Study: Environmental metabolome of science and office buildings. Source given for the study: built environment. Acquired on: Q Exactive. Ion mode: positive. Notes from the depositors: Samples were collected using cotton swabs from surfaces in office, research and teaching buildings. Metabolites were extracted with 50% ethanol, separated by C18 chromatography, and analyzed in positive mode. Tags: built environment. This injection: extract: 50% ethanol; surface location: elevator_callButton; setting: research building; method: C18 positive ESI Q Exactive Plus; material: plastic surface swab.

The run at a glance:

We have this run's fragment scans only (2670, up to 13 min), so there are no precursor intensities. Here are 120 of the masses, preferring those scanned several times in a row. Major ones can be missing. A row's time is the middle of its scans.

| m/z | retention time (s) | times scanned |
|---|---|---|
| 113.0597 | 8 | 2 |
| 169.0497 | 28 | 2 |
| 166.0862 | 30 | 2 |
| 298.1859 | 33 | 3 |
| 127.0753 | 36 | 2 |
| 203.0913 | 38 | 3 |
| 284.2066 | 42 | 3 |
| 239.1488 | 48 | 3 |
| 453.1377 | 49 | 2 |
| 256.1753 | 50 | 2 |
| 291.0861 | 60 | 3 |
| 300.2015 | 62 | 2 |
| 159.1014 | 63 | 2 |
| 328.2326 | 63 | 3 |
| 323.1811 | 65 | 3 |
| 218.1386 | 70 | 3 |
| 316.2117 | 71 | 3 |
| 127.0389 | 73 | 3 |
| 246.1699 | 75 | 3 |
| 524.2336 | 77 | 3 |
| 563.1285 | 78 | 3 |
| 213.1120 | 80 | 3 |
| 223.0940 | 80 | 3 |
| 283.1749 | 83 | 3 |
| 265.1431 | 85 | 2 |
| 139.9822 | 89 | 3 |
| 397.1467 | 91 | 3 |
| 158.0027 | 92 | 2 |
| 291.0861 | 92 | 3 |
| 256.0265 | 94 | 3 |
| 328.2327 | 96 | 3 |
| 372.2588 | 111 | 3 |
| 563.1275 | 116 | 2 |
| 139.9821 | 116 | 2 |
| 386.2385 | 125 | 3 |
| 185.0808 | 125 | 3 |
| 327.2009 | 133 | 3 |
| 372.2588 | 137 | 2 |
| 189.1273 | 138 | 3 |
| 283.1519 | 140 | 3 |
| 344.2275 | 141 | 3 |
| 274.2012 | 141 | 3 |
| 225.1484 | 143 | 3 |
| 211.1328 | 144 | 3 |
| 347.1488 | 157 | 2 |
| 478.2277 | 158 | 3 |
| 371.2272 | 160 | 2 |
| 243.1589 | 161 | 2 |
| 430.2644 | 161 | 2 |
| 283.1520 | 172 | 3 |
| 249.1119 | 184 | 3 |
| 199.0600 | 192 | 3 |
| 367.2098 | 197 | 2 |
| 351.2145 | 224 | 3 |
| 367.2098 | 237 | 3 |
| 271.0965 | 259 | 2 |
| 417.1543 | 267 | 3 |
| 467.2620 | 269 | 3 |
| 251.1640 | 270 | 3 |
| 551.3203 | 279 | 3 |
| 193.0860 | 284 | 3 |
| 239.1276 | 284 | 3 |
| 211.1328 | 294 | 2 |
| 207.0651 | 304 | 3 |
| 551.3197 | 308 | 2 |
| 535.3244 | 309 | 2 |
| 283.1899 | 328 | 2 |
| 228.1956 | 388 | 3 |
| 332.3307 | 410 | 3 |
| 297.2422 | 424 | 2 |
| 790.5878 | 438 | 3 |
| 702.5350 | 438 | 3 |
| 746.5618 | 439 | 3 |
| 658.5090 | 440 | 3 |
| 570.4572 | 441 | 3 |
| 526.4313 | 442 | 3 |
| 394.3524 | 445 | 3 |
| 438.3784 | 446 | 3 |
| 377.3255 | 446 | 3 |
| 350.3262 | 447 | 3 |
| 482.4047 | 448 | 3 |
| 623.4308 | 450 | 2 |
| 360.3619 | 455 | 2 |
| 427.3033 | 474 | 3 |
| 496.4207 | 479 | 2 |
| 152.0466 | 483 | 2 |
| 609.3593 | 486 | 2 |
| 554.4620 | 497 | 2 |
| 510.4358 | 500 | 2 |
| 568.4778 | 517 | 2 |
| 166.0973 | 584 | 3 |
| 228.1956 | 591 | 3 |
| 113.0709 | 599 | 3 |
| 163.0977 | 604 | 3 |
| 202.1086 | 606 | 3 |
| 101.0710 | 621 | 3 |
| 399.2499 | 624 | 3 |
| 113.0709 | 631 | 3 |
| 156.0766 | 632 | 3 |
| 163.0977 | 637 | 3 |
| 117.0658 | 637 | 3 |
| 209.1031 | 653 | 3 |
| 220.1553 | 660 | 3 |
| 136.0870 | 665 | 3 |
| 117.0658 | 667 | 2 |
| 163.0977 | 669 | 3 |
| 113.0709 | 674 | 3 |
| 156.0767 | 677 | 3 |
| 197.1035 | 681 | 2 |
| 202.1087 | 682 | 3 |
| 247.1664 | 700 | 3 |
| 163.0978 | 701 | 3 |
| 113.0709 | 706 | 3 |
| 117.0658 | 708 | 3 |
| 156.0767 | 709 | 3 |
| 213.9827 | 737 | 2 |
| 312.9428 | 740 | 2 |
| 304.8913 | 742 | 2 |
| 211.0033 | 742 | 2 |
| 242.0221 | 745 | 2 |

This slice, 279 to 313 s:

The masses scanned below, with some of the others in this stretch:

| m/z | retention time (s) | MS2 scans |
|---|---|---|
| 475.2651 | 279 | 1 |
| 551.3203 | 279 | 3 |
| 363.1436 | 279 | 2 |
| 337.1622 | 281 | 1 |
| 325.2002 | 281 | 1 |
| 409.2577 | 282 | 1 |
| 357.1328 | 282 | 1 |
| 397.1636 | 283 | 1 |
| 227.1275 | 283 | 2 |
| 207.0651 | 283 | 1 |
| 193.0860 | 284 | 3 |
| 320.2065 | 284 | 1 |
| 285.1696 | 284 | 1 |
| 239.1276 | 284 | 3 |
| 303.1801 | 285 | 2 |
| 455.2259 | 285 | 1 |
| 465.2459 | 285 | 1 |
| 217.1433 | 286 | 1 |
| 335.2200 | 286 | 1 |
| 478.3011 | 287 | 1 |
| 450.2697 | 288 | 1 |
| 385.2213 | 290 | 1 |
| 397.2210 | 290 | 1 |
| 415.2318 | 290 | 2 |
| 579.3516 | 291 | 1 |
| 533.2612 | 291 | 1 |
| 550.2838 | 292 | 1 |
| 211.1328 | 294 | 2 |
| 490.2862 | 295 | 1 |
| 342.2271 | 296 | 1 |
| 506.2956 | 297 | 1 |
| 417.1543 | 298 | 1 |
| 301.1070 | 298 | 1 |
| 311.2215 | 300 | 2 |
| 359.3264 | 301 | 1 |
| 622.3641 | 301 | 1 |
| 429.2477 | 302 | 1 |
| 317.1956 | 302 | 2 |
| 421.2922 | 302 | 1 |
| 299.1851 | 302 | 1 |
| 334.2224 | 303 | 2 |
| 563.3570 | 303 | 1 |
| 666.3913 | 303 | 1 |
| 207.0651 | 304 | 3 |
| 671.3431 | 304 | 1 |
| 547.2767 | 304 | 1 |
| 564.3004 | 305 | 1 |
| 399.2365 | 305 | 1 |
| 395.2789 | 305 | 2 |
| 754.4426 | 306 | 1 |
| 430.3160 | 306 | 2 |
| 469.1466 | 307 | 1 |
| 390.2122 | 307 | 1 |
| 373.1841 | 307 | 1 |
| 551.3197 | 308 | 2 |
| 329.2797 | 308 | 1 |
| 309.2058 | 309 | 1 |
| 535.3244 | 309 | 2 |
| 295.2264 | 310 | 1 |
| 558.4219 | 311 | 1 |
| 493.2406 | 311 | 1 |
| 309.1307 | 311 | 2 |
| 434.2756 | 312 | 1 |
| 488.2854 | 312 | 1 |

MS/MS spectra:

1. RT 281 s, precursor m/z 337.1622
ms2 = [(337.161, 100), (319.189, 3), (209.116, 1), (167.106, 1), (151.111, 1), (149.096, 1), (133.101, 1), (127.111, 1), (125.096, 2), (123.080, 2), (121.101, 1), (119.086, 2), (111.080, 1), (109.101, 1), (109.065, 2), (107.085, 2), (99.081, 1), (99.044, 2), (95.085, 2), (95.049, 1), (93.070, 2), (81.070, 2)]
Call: Ion C16H26NaO6+, likely [M+Na]+ of C16H26O6; structure open.
Peak assignments:
- 337.161 = C16H26NaO6+ precursor
- 209.116 = C10H18NaO3+ (loss of C6H8O3)
- 167.106 = C10H15O2+ (loss of C6H11NaO4)
- 151.111 = C10H15O+ (loss of C6H11NaO5)
- 149.096 = C10H13O+ (loss of C6H13NaO5)
- 133.101 = C10H13+
- 127.111 = C8H15O+
- 125.096 = C8H13O+
- 123.080 = C8H11O+
- 121.101 = C9H13+
- 119.086 = C9H11+
- 111.080 = C7H11O+
- 109.101 = C8H13+
- 109.065 = C7H9O+
- 107.085 = C8H11+
- 99.081 = C6H11O+
- 99.044 = C5H7O2+
- 95.085 = C7H11+
- 95.049 = C6H7O+
- 93.070 = C7H9+
- 81.070 = C6H9+

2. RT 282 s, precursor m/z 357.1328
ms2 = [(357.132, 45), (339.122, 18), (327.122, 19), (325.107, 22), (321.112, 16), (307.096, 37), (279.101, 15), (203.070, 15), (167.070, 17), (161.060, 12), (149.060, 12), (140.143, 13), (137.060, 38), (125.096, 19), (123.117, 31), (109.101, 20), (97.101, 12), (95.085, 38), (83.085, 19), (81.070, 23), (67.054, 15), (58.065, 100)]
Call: Composition C20H21O6+; not identified further.
Peak assignments:
- 357.132 = C20H21O6+ precursor
- 339.122 = C20H19O5+ (loss of H2O)
- 327.122 = C19H19O5+ (loss of CH2O)
- 325.107 = C19H17O5+ (loss of CH4O)
- 321.112 = C20H17O4+ (loss of 2 H2O)
- 307.096 = C19H15O4+
- 279.101 = C18H15O3+ (loss of C2H6O3)
- 203.070 = C12H11O3+ (loss of C8H10O3)
- 167.070 = C9H11O3+ (loss of C11H10O3)
- 161.060 = C10H9O2+ (loss of C10H12O4)
- 149.060 = C9H9O2+
- 137.060 = C8H9O2+
- 125.096 = C8H13O+
- 123.117 = C9H15+
- 109.101 = C8H13+
- 97.101 = C7H13+
- 95.085 = C7H11+
- 83.085 = C6H11+
- 81.070 = C6H9+
- 67.054 = C5H7+

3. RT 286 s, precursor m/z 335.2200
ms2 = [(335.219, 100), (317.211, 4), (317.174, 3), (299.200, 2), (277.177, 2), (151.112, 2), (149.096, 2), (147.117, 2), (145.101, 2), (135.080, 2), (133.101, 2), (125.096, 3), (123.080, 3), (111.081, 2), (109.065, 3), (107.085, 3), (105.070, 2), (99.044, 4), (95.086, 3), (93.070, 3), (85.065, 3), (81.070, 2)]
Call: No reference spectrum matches. Formula: undetermined. Losses from the precursor: 2 H2O to 299.200. By mass alone: 151.112 C10H15O+, 149.096 C10H13O+, 147.117 C11H15+, 145.101 C11H13+, 135.080 C9H11O+, 133.101 C10H13+, 125.096 C8H13O+, 123.080 C8H11O+, 111.081 C7H11O+, 109.065 C7H9O+, 107.085 C8H11+, 105.070 C8H9+, 99.044 C5H7O2+, 95.086 C7H11+, 93.070 C7H9+, 85.065 C5H9O+, 81.070 C6H9+.

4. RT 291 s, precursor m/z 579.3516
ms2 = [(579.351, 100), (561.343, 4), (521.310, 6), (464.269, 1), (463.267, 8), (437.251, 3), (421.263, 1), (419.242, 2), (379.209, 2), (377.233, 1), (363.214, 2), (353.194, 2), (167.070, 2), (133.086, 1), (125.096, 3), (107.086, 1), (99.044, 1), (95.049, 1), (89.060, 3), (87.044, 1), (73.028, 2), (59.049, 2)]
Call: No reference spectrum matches. Formula: undetermined. By mass alone: 133.086 C6H13O3+, 125.096 C8H13O+, 107.086 C8H11+, 99.044 C5H7O2+, 95.049 C6H7O+, 89.060 C4H9O2+, 87.044 C4H7O2+, 73.028 C3H5O2+, 59.049 C3H7O+.

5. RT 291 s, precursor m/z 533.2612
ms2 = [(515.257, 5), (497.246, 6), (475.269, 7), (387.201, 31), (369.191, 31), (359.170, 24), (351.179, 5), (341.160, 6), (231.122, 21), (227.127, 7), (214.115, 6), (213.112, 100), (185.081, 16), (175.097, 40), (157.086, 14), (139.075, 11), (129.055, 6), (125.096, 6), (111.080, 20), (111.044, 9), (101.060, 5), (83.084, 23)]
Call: Tentative composition C25H41O12+.
Peak assignments:
- 387.201 = C19H31O8+ (loss of C6H10O4)
- 369.191 = C19H29O7+ (loss of C6H12O5)
- 359.170 = C17H27O8+ (loss of C8H14O4)
- 341.160 = C17H25O7+ (loss of C8H16O5)
- 231.122 = C11H19O5+
- 227.127 = C12H19O4+
- 213.112 = C11H17O4+
- 185.081 = C9H13O4+
- 175.097 = C8H15O4+
- 157.086 = C8H13O3+
- 139.075 = C8H11O2+
- 129.055 = C6H9O3+
- 125.096 = C8H13O+
- 111.080 = C7H11O+
- 111.044 = C6H7O2+
- 101.060 = C5H9O2+

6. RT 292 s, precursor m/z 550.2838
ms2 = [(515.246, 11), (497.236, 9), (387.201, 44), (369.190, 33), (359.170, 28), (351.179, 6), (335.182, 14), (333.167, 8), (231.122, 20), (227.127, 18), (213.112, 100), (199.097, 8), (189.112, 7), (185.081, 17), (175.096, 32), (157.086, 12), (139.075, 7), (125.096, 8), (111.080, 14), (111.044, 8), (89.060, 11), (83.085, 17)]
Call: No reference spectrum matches. Formula: undetermined. Losses from the precursor: H2O + NH3 to 515.246. By mass alone: 157.086 C8H13O3+, 125.096 C8H13O+, 111.080 C7H11O+, 111.044 C6H7O2+, 89.060 C4H9O2+, 83.085 C6H11+.

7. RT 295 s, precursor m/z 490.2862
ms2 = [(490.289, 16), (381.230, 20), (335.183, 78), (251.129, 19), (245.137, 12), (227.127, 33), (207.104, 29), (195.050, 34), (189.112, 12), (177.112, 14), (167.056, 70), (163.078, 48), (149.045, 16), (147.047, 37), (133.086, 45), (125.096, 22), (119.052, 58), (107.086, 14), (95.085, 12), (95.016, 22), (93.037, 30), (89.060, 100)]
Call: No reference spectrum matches. Formula: undetermined. By mass alone: 149.045 C5H9O5+, 133.086 C6H13O3+, 125.096 C8H13O+, 107.086 C8H11+, 95.085 C7H11+, 89.060 C4H9O2+.

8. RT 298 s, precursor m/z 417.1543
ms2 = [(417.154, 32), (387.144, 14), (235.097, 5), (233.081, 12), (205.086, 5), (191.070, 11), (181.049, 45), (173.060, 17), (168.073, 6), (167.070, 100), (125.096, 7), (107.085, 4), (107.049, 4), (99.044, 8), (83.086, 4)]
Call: [M+H-H2O]+ of C22H26O9; best candidate, uncertain: Ciwujiatone, COc1cc(C(=O)C2COC(c3cc(OC)c(O)c(OC)c3)C2CO)cc(OC)c1O.
Ranked candidates for C22H26O9 [M+H-H2O]+:
- Ciwujiatone, COc1cc(C(=O)C2COC(c3cc(OC)c(O)c(OC)c3)C2CO)cc(OC)c1O 56%
- COc1cc(C2OCC3C2COC3(O)c2cc(OC)c(O)c(OC)c2)cc(OC)c1O (in silico) 3%
- something else 41%
Peak assignments:
- 417.154 = C22H25O8+ precursor
- 387.144 = C21H23O7+ (loss of CH2O)
- 235.097 = C13H15O4+ (loss of C9H10O4)
- 233.081 = C13H13O4+ (loss of C9H12O4)
- 205.086 = C12H13O3+
- 191.070 = C11H11O3+
- 181.049 = C9H9O4+
- 173.060 = C11H9O2+
- 167.070 = C9H11O3+
- 125.096 = C8H13O+
- 107.085 = C8H11+
- 107.049 = C7H7O+
- 99.044 = C5H7O2+
- 83.086 = C6H11+

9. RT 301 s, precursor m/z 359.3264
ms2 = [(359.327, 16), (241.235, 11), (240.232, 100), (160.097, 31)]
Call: Likely CCCCCCCCCCCC(=O)NCCC[N+](C)(C)CC(O)CO or a close isomer (C20H43N2O3, [M]+). Class: Fatty Acyls.
Peak assignments:
- 359.327 = C20H43N2O3+ precursor
- 240.232 = C15H30NO+ (loss of C5H13NO2)
- 160.097 = C7H14NO3+ (loss of C13H29N)

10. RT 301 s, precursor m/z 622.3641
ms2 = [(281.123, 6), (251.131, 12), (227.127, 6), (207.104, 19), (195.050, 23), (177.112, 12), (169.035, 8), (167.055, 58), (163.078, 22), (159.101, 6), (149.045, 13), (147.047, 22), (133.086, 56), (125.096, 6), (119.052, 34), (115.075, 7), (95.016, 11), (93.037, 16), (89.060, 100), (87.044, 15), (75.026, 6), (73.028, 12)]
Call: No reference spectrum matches. Formula: undetermined. By mass alone: 159.101 C8H15O3+, 149.045 C5H9O5+, 133.086 C6H13O3+, 125.096 C8H13O+, 115.075 C6H11O2+, 89.060 C4H9O2+, 87.044 C4H7O2+, 73.028 C3H5O2+.

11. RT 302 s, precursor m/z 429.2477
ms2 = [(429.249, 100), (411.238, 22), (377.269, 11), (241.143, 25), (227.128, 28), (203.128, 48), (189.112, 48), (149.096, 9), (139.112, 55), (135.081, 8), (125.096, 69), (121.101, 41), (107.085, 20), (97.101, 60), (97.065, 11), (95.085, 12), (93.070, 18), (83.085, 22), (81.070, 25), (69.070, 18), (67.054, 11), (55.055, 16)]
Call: Composition C22H37O8+; not identified further.
Peak assignments:
- 429.249 = C22H37O8+ precursor
- 411.238 = C22H35O7+ (loss of H2O)
- 241.143 = C13H21O4+ (loss of C9H16O4)
- 227.128 = C12H19O4+
- 203.128 = C10H19O4+
- 189.112 = C9H17O4+
- 149.096 = C10H13O+
- 139.112 = C9H15O+
- 135.081 = C9H11O+
- 125.096 = C8H13O+
- 121.101 = C9H13+
- 107.085 = C8H11+
- 97.101 = C7H13+
- 97.065 = C6H9O+
- 95.085 = C7H11+
- 93.070 = C7H9+
- 83.085 = C6H11+
- 81.070 = C6H9+
- 69.070 = C5H9+
- 67.054 = C5H7+
- 55.055 = C4H7+

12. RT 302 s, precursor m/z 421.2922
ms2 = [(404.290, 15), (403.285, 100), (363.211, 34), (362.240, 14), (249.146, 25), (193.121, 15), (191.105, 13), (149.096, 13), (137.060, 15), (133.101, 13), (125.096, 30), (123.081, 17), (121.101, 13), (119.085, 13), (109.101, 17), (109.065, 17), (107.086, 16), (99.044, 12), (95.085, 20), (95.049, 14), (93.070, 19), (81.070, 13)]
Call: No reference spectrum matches. Formula: undetermined. By mass alone: 149.096 C10H13O+, 137.060 C8H9O2+, 133.101 C10H13+, 125.096 C8H13O+, 123.081 C8H11O+, 121.101 C9H13+, 119.085 C9H11+, 109.101 C8H13+, 109.065 C7H9O+, 107.086 C8H11+, 99.044 C5H7O2+, 95.085 C7H11+, 95.049 C6H7O+, 93.070 C7H9+, 81.070 C6H9+.

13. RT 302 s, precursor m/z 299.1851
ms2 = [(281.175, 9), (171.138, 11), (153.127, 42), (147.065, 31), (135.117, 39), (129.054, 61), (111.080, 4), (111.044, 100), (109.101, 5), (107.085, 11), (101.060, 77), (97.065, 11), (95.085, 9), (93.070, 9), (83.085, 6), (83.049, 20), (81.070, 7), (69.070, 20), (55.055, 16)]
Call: Composition C16H27O5+; not identified further.
Peak assignments:
- 281.175 = C16H25O4+ (loss of H2O)
- 171.138 = C10H19O2+ (loss of C6H8O3)
- 153.127 = C10H17O+ (loss of C6H10O4)
- 147.065 = C6H11O4+ (loss of C10H16O)
- 135.117 = C10H15+ (loss of C6H12O5)
- 129.054 = C6H9O3+ (loss of C10H18O2)
- 111.080 = C7H11O+ (loss of C9H16O4)
- 111.044 = C6H7O2+ (loss of C10H20O3)
- 109.101 = C8H13+ (loss of C8H14O5)
- 107.085 = C8H11+ (loss of C8H16O5)
- 101.060 = C5H9O2+ (loss of C11H18O3)
- 97.065 = C6H9O+
- 95.085 = C7H11+
- 93.070 = C7H9+
- 83.085 = C6H11+
- 83.049 = C5H7O+
- 81.070 = C6H9+
- 69.070 = C5H9+
- 55.055 = C4H7+

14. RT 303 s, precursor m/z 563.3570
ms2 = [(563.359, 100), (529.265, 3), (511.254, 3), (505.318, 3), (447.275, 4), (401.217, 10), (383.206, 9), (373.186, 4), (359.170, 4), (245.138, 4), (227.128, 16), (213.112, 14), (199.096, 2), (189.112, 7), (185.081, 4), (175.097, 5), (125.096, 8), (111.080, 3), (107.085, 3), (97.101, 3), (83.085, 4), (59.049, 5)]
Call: Level 4: C32H51O8+.
Peak assignments:
- 563.359 = C32H51O8+ precursor
- 447.275 = C26H39O6+ (loss of C6H12O2)
- 401.217 = C20H33O8+ (loss of C12H18)
- 383.206 = C20H31O7+ (loss of C12H20O)
- 373.186 = C18H29O8+ (loss of C14H22)
- 359.170 = C17H27O8+
- 245.138 = C12H21O5+
- 227.128 = C12H19O4+
- 213.112 = C11H17O4+
- 199.096 = C10H15O4+
- 189.112 = C9H17O4+
- 185.081 = C9H13O4+
- 175.097 = C8H15O4+
- 125.096 = C8H13O+
- 111.080 = C7H11O+
- 107.085 = C8H11+
- 97.101 = C7H13+
- 83.085 = C6H11+
- 59.049 = C3H7O+

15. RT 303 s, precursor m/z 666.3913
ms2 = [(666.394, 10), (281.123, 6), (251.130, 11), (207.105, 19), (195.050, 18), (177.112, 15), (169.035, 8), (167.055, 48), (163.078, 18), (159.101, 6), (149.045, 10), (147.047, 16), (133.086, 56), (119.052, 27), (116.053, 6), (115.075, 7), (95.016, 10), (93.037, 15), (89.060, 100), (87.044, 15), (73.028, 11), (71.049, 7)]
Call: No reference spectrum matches. Formula: undetermined. By mass alone: 159.101 C8H15O3+, 149.045 C5H9O5+, 133.086 C6H13O3+, 115.075 C6H11O2+, 89.060 C4H9O2+, 87.044 C4H7O2+, 73.028 C3H5O2+, 71.049 C4H7O+.

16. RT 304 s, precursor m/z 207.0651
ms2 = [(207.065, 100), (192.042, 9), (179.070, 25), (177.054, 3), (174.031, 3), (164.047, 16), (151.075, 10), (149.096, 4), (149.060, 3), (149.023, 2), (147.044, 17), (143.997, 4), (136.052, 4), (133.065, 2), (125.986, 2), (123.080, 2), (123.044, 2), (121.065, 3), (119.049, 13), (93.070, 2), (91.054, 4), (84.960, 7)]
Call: Composition C11H11O4+; not identified further.
Peak assignments:
- 207.065 = C11H11O4+ precursor
- 192.042 = C10H8O4+•
- 179.070 = C10H11O3+ (loss of CO)
- 177.054 = C10H9O3+ (loss of CH2O)
- 174.031 = C10H6O3+•
- 164.047 = C9H8O3+•
- 151.075 = C9H11O2+ (loss of C2O2)
- 149.060 = C9H9O2+ (loss of C2H2O2)
- 149.023 = C8H5O3+ (loss of C3H6O)
- 147.044 = C9H7O2+ (loss of C2H4O2)
- 136.052 = C8H8O2+•
- 133.065 = C9H9O+ (loss of C2H2O3)
- 123.080 = C8H11O+ (loss of C3O3)
- 123.044 = C7H7O2+ (loss of C4H4O2)
- 121.065 = C8H9O+ (loss of C3H2O3)
- 119.049 = C8H7O+ (loss of C3H4O3)
- 93.070 = C7H9+ (loss of C4H2O4)
- 91.054 = C7H7+ (loss of C4H4O4)

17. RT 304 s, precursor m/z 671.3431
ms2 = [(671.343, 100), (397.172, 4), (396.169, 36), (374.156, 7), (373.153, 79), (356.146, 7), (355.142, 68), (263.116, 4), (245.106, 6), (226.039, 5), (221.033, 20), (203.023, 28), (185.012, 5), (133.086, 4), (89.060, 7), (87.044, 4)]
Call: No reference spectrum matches. Formula: undetermined. By mass alone: 133.086 C6H13O3+, 89.060 C4H9O2+.

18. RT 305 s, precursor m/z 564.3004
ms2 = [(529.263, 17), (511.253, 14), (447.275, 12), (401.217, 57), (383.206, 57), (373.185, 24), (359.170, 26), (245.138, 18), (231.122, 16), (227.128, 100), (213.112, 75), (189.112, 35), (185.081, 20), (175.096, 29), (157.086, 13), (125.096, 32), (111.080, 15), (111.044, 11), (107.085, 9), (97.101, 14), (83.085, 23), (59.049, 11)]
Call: Ion C26H46NO12+, likely [M+NH4]+ of C26H42O12; structure open.
Peak assignments:
- 529.263 = C26H41O11+ (loss of H2O + NH3)
- 511.253 = C26H39O10+ (loss of 2 H2O + NH3)
- 401.217 = C20H33O8+ (loss of C6H13NO4)
- 383.206 = C20H31O7+ (loss of C6H15NO5)
- 373.185 = C18H29O8+ (loss of C8H17NO4)
- 359.170 = C17H27O8+
- 245.138 = C12H21O5+
- 231.122 = C11H19O5+
- 227.128 = C12H19O4+
- 213.112 = C11H17O4+
- 189.112 = C9H17O4+
- 185.081 = C9H13O4+
- 175.096 = C8H15O4+
- 157.086 = C8H13O3+
- 125.096 = C8H13O+
- 111.080 = C7H11O+
- 111.044 = C6H7O2+
- 107.085 = C8H11+
- 97.101 = C7H13+
- 83.085 = C6H11+
- 59.049 = C3H7O+

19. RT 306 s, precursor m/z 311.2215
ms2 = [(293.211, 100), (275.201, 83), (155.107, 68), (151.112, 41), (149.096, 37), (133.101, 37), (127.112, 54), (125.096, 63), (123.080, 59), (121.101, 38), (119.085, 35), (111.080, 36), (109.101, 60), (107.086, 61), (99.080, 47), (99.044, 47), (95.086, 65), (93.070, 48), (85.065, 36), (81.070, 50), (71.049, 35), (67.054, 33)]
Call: Composition C18H31O4+; not identified further.
Peak assignments:
- 293.211 = C18H29O3+ (loss of H2O)
- 275.201 = C18H27O2+ (loss of 2 H2O)
- 155.107 = C9H15O2+ (loss of C9H16O2)
- 151.112 = C10H15O+ (loss of C8H16O3)
- 149.096 = C10H13O+ (loss of C8H18O3)
- 133.101 = C10H13+ (loss of C8H18O4)
- 127.112 = C8H15O+ (loss of C10H16O3)
- 125.096 = C8H13O+ (loss of C10H18O3)
- 123.080 = C8H11O+ (loss of C10H20O3)
- 121.101 = C9H13+ (loss of C9H18O4)
- 119.085 = C9H11+ (loss of C9H20O4)
- 111.080 = C7H11O+
- 109.101 = C8H13+
- 107.086 = C8H11+
- 99.080 = C6H11O+
- 99.044 = C5H7O2+
- 95.086 = C7H11+
- 93.070 = C7H9+
- 85.065 = C5H9O+
- 81.070 = C6H9+
- 71.049 = C4H7O+
- 67.054 = C5H7+

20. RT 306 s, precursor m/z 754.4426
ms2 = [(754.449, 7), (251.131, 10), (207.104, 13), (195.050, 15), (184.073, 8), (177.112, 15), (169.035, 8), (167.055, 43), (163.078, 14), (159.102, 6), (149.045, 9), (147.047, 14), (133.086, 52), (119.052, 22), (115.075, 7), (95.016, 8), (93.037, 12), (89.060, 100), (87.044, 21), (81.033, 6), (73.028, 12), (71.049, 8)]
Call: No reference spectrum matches. Formula: undetermined. By mass alone: 159.102 C8H15O3+, 149.045 C5H9O5+, 133.086 C6H13O3+, 115.075 C6H11O2+, 89.060 C4H9O2+, 87.044 C4H7O2+, 81.033 C5H5O+, 73.028 C3H5O2+, 71.049 C4H7O+.

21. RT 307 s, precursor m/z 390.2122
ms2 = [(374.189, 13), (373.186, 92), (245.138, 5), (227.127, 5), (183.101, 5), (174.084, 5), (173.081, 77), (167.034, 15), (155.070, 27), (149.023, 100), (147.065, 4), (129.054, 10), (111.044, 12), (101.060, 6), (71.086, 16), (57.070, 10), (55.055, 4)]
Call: Ion C18H32NO8+, likely [M+NH4]+ of C18H28O8; structure open.
Peak assignments:
- 373.186 = C18H29O8+ (loss of NH3)
- 245.138 = C12H21O5+ (loss of C6H11NO3)
- 227.127 = C12H19O4+ (loss of C6H13NO4)
- 183.101 = C10H15O3+
- 173.081 = C8H13O4+
- 167.034 = C8H7O4+
- 155.070 = C8H11O3+
- 149.023 = C8H5O3+
- 147.065 = C6H11O4+
- 129.054 = C6H9O3+
- 111.044 = C6H7O2+
- 101.060 = C5H9O2+
- 71.086 = C5H11+
- 57.070 = C4H9+
- 55.055 = C4H7+

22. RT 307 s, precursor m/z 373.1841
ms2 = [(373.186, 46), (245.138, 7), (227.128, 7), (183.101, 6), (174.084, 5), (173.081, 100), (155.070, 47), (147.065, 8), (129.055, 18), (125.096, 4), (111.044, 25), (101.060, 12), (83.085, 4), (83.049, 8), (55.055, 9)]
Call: Ion C18H29O8+, likely [M+H]+ of C18H28O8; structure open.
Ranked candidates for C18H28O8 [M+H]+:
- O=C1CCCCC(=O)OCCOC(=O)CCCCC(=O)OCCCCO1 (in silico) 12%
- O=C1CCCCC(=O)OCCCCOC(=O)CCC(=O)OCCCCO1 (in silico) 3%
- something else 85%
Peak assignments:
- 373.186 = C18H29O8+ precursor
- 245.138 = C12H21O5+ (loss of C6H8O3)
- 227.128 = C12H19O4+ (loss of C6H10O4)
- 183.101 = C10H15O3+ (loss of C8H14O5)
- 173.081 = C8H13O4+
- 155.070 = C8H11O3+
- 147.065 = C6H11O4+
- 129.055 = C6H9O3+
- 125.096 = C8H13O+
- 111.044 = C6H7O2+
- 101.060 = C5H9O2+
- 83.085 = C6H11+
- 83.049 = C5H7O+
- 55.055 = C4H7+

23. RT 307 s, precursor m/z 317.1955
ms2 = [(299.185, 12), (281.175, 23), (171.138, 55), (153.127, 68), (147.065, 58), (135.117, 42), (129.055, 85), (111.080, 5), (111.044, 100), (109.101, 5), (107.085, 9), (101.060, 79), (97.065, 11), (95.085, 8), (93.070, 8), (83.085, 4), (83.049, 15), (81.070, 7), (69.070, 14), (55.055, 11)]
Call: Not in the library, but it fragments like 3-hydroxydecanoyl glutamic acid (CCCCCCCC(O)CC(=O)NC(CCC(=O)O)C(=O)O) offset by -0.9952 = +CH -N. Likely C16H28O6, observed as [M+H]+. The link is tentative.
Peak assignments:
- 299.185 = C16H27O5+ (loss of H2O)
- 281.175 = C16H25O4+ (loss of 2 H2O)
- 153.127 = C10H17O+ (loss of C6H12O5)
- 147.065 = C6H11O4+ (loss of C10H18O2)
- 135.117 = C10H15+ (loss of C6H14O6)
- 129.055 = C6H9O3+ (loss of C10H20O3)
- 109.101 = C8H13+
- 107.085 = C8H11+
- 101.060 = C5H9O2+
- 97.065 = C6H9O+
- 95.085 = C7H11+
- 93.070 = C7H9+
- 83.085 = C6H11+
- 83.049 = C5H7O+
- 81.070 = C6H9+
- 69.070 = C5H9+
- 55.055 = C4H7+

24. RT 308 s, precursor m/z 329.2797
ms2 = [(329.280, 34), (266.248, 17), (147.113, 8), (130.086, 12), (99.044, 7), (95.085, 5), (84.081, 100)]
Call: [M+H]+ of C18H36N2O3; a weak lead is Lauroyl Lysine, CCCCCCCCCCCC(=O)NCCCCC(N)C(=O)O or something close to it. Class: Carboxylic acids and derivatives.
Peak assignments:
- 329.280 = C18H37N2O3+ precursor
- 266.248 = C17H32NO+ (loss of CH5NO2)
- 147.113 = C6H15N2O2+ (loss of C12H22O)
- 130.086 = C6H12NO2+ (loss of C12H25NO)
- 99.044 = C5H7O2+
- 95.085 = C7H11+
- 84.081 = C5H10N+

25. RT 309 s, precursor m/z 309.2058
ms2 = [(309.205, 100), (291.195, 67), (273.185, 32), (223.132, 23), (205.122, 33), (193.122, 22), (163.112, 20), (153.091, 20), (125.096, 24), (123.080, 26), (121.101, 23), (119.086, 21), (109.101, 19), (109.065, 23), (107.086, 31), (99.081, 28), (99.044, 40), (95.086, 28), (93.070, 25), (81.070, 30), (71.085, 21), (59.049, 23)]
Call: Composition C18H29O4+; not identified further.
Peak assignments:
- 309.205 = C18H29O4+ precursor
- 291.195 = C18H27O3+ (loss of H2O)
- 273.185 = C18H25O2+ (loss of 2 H2O)
- 223.132 = C13H19O3+ (loss of C5H10O)
- 205.122 = C13H17O2+ (loss of C5H12O2)
- 193.122 = C12H17O2+ (loss of C6H12O2)
- 163.112 = C11H15O+ (loss of C7H14O3)
- 153.091 = C9H13O2+ (loss of C9H16O2)
- 125.096 = C8H13O+ (loss of C10H16O3)
- 123.080 = C8H11O+ (loss of C10H18O3)
- 121.101 = C9H13+ (loss of C9H16O4)
- 119.086 = C9H11+ (loss of C9H18O4)
- 109.101 = C8H13+
- 109.065 = C7H9O+
- 107.086 = C8H11+
- 99.081 = C6H11O+
- 99.044 = C5H7O2+
- 95.086 = C7H11+
- 93.070 = C7H9+
- 81.070 = C6H9+
- 71.085 = C5H11+
- 59.049 = C3H7O+

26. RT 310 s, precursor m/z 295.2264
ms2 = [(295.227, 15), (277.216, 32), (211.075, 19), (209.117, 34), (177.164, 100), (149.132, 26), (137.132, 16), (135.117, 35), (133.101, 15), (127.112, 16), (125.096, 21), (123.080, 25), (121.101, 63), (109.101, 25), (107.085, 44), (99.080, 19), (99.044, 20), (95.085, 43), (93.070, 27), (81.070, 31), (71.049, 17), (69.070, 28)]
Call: Ion C18H31O3+, likely [M+H]+ of C18H30O3; structure open.
Peak assignments:
- 295.227 = C18H31O3+ precursor
- 277.216 = C18H29O2+ (loss of H2O)
- 209.117 = C12H17O3+ (loss of C6H14)
- 177.164 = C13H21+ (loss of C5H10O3)
- 149.132 = C11H17+ (loss of C7H14O3)
- 137.132 = C10H17+ (loss of C8H14O3)
- 135.117 = C10H15+ (loss of C8H16O3)
- 133.101 = C10H13+ (loss of C8H18O3)
- 127.112 = C8H15O+ (loss of C10H16O2)
- 125.096 = C8H13O+ (loss of C10H18O2)
- 123.080 = C8H11O+ (loss of C10H20O2)
- 121.101 = C9H13+ (loss of C9H18O3)
- 109.101 = C8H13+ (loss of C10H18O3)
- 107.085 = C8H11+ (loss of C10H20O3)
- 99.080 = C6H11O+ (loss of C12H20O2)
- 99.044 = C5H7O2+ (loss of C13H24O)
- 95.085 = C7H11+
- 93.070 = C7H9+
- 81.070 = C6H9+
- 71.049 = C4H7O+
- 69.070 = C5H9+

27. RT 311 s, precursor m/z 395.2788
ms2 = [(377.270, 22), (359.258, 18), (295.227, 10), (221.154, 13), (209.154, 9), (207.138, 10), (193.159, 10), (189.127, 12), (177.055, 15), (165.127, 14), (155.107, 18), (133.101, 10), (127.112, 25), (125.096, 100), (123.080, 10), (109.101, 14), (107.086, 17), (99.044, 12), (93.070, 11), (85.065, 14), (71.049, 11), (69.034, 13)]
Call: Composition C23H39O5+; not identified further.
Peak assignments:
- 359.258 = C23H35O3+ (loss of 2 H2O)
- 295.227 = C18H31O3+ (loss of C5H8O2)
- 221.154 = C14H21O2+ (loss of C9H18O3)
- 209.154 = C13H21O2+ (loss of C10H18O3)
- 207.138 = C13H19O2+ (loss of C10H20O3)
- 193.159 = C13H21O+
- 189.127 = C13H17O+
- 177.055 = C10H9O3+
- 165.127 = C11H17O+
- 155.107 = C9H15O2+
- 133.101 = C10H13+
- 127.112 = C8H15O+
- 125.096 = C8H13O+
- 123.080 = C8H11O+
- 109.101 = C8H13+
- 107.086 = C8H11+
- 99.044 = C5H7O2+
- 93.070 = C7H9+
- 85.065 = C5H9O+
- 71.049 = C4H7O+
- 69.034 = C4H5O+

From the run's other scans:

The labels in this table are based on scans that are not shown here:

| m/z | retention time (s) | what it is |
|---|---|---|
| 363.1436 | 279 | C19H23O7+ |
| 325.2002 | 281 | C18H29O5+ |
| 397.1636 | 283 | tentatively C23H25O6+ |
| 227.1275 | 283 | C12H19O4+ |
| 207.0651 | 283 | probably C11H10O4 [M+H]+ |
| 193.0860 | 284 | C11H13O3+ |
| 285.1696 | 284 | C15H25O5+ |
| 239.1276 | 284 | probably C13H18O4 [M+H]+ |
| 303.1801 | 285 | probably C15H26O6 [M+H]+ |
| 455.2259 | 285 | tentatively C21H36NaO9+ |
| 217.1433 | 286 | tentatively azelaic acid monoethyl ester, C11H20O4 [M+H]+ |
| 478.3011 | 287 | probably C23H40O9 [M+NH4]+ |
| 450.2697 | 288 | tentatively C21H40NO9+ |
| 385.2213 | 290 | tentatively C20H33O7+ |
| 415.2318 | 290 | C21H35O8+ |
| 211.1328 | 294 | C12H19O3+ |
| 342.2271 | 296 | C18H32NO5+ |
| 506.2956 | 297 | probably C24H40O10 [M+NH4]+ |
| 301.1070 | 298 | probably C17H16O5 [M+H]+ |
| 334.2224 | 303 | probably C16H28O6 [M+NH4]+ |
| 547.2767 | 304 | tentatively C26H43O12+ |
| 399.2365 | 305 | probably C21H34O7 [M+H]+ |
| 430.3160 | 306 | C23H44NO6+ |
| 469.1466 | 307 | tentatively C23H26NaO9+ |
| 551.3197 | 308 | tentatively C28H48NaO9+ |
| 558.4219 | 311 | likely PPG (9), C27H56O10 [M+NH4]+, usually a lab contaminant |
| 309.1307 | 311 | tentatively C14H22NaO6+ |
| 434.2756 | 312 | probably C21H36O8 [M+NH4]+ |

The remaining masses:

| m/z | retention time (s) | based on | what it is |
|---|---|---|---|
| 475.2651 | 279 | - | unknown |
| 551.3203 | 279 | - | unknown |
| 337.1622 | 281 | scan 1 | probably C16H26O6 [M+Na]+ |
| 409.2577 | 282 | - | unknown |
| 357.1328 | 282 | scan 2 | C20H21O6+ |
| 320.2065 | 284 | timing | probably [M+NH4]+ of the molecule that gives 303.1801 (C15H26O6) |
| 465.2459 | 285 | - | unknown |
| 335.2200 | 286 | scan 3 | unknown |
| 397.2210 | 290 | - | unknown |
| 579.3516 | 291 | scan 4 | unknown |
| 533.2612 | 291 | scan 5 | tentatively C25H41O12+ |
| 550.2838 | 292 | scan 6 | unknown |
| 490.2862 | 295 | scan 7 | unknown |
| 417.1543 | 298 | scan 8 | tentatively Ciwujiatone, C22H26O9 [M+H-H2O]+ |
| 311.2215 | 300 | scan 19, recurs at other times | C18H31O4+ (perhaps background, or a peak's tail) |
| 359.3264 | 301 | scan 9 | likely CCCCCCCCCCCC(=O)NCCC[N+](C)(C)CC(O)CO or an isomer, C20H43N2O3 [M]+, usually a lab contaminant |
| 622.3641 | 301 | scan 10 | unknown |
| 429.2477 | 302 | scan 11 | C22H37O8+ |
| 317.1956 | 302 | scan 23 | probably C16H28O6 [M+H]+ |
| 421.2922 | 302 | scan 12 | unknown |
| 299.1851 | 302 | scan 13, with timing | probably [M+H-H2O]+ of the molecule that gives 317.1956 (C16H28O6) |
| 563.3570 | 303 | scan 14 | C32H51O8+ |
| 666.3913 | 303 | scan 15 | unknown |
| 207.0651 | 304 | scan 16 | C11H11O4+ |
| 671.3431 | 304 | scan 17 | unknown |
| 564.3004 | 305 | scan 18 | probably C26H42O12 [M+NH4]+ |
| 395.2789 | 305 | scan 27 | C23H39O5+ |
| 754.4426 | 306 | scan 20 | unknown |
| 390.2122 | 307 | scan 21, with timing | probably [M+NH4]+ of the molecule that gives 373.1841 (C18H28O8) |
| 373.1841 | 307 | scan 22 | probably C18H28O8 [M+H]+ |
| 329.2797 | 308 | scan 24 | tentatively Lauroyl Lysine or an isomer, C18H36N2O3 [M+H]+ |
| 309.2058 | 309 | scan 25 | C18H29O4+ |
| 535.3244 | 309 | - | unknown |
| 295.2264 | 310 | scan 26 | probably C18H30O3 [M+H]+ |
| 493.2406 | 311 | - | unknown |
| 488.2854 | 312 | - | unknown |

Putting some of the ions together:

- At 285 s, 2 masses probably come from one molecule, C15H26O6: 303.1801 [M+H]+ and 320.2065 [M+NH4]+.
- At 302 s, 2 masses probably come from one molecule, C16H28O6: 317.1956 [M+H]+ and 299.1851 [M+H-H2O]+.
- At 307 s, 2 masses probably come from one molecule, C18H28O8: 373.1841 [M+H]+ and 390.2122 [M+NH4]+.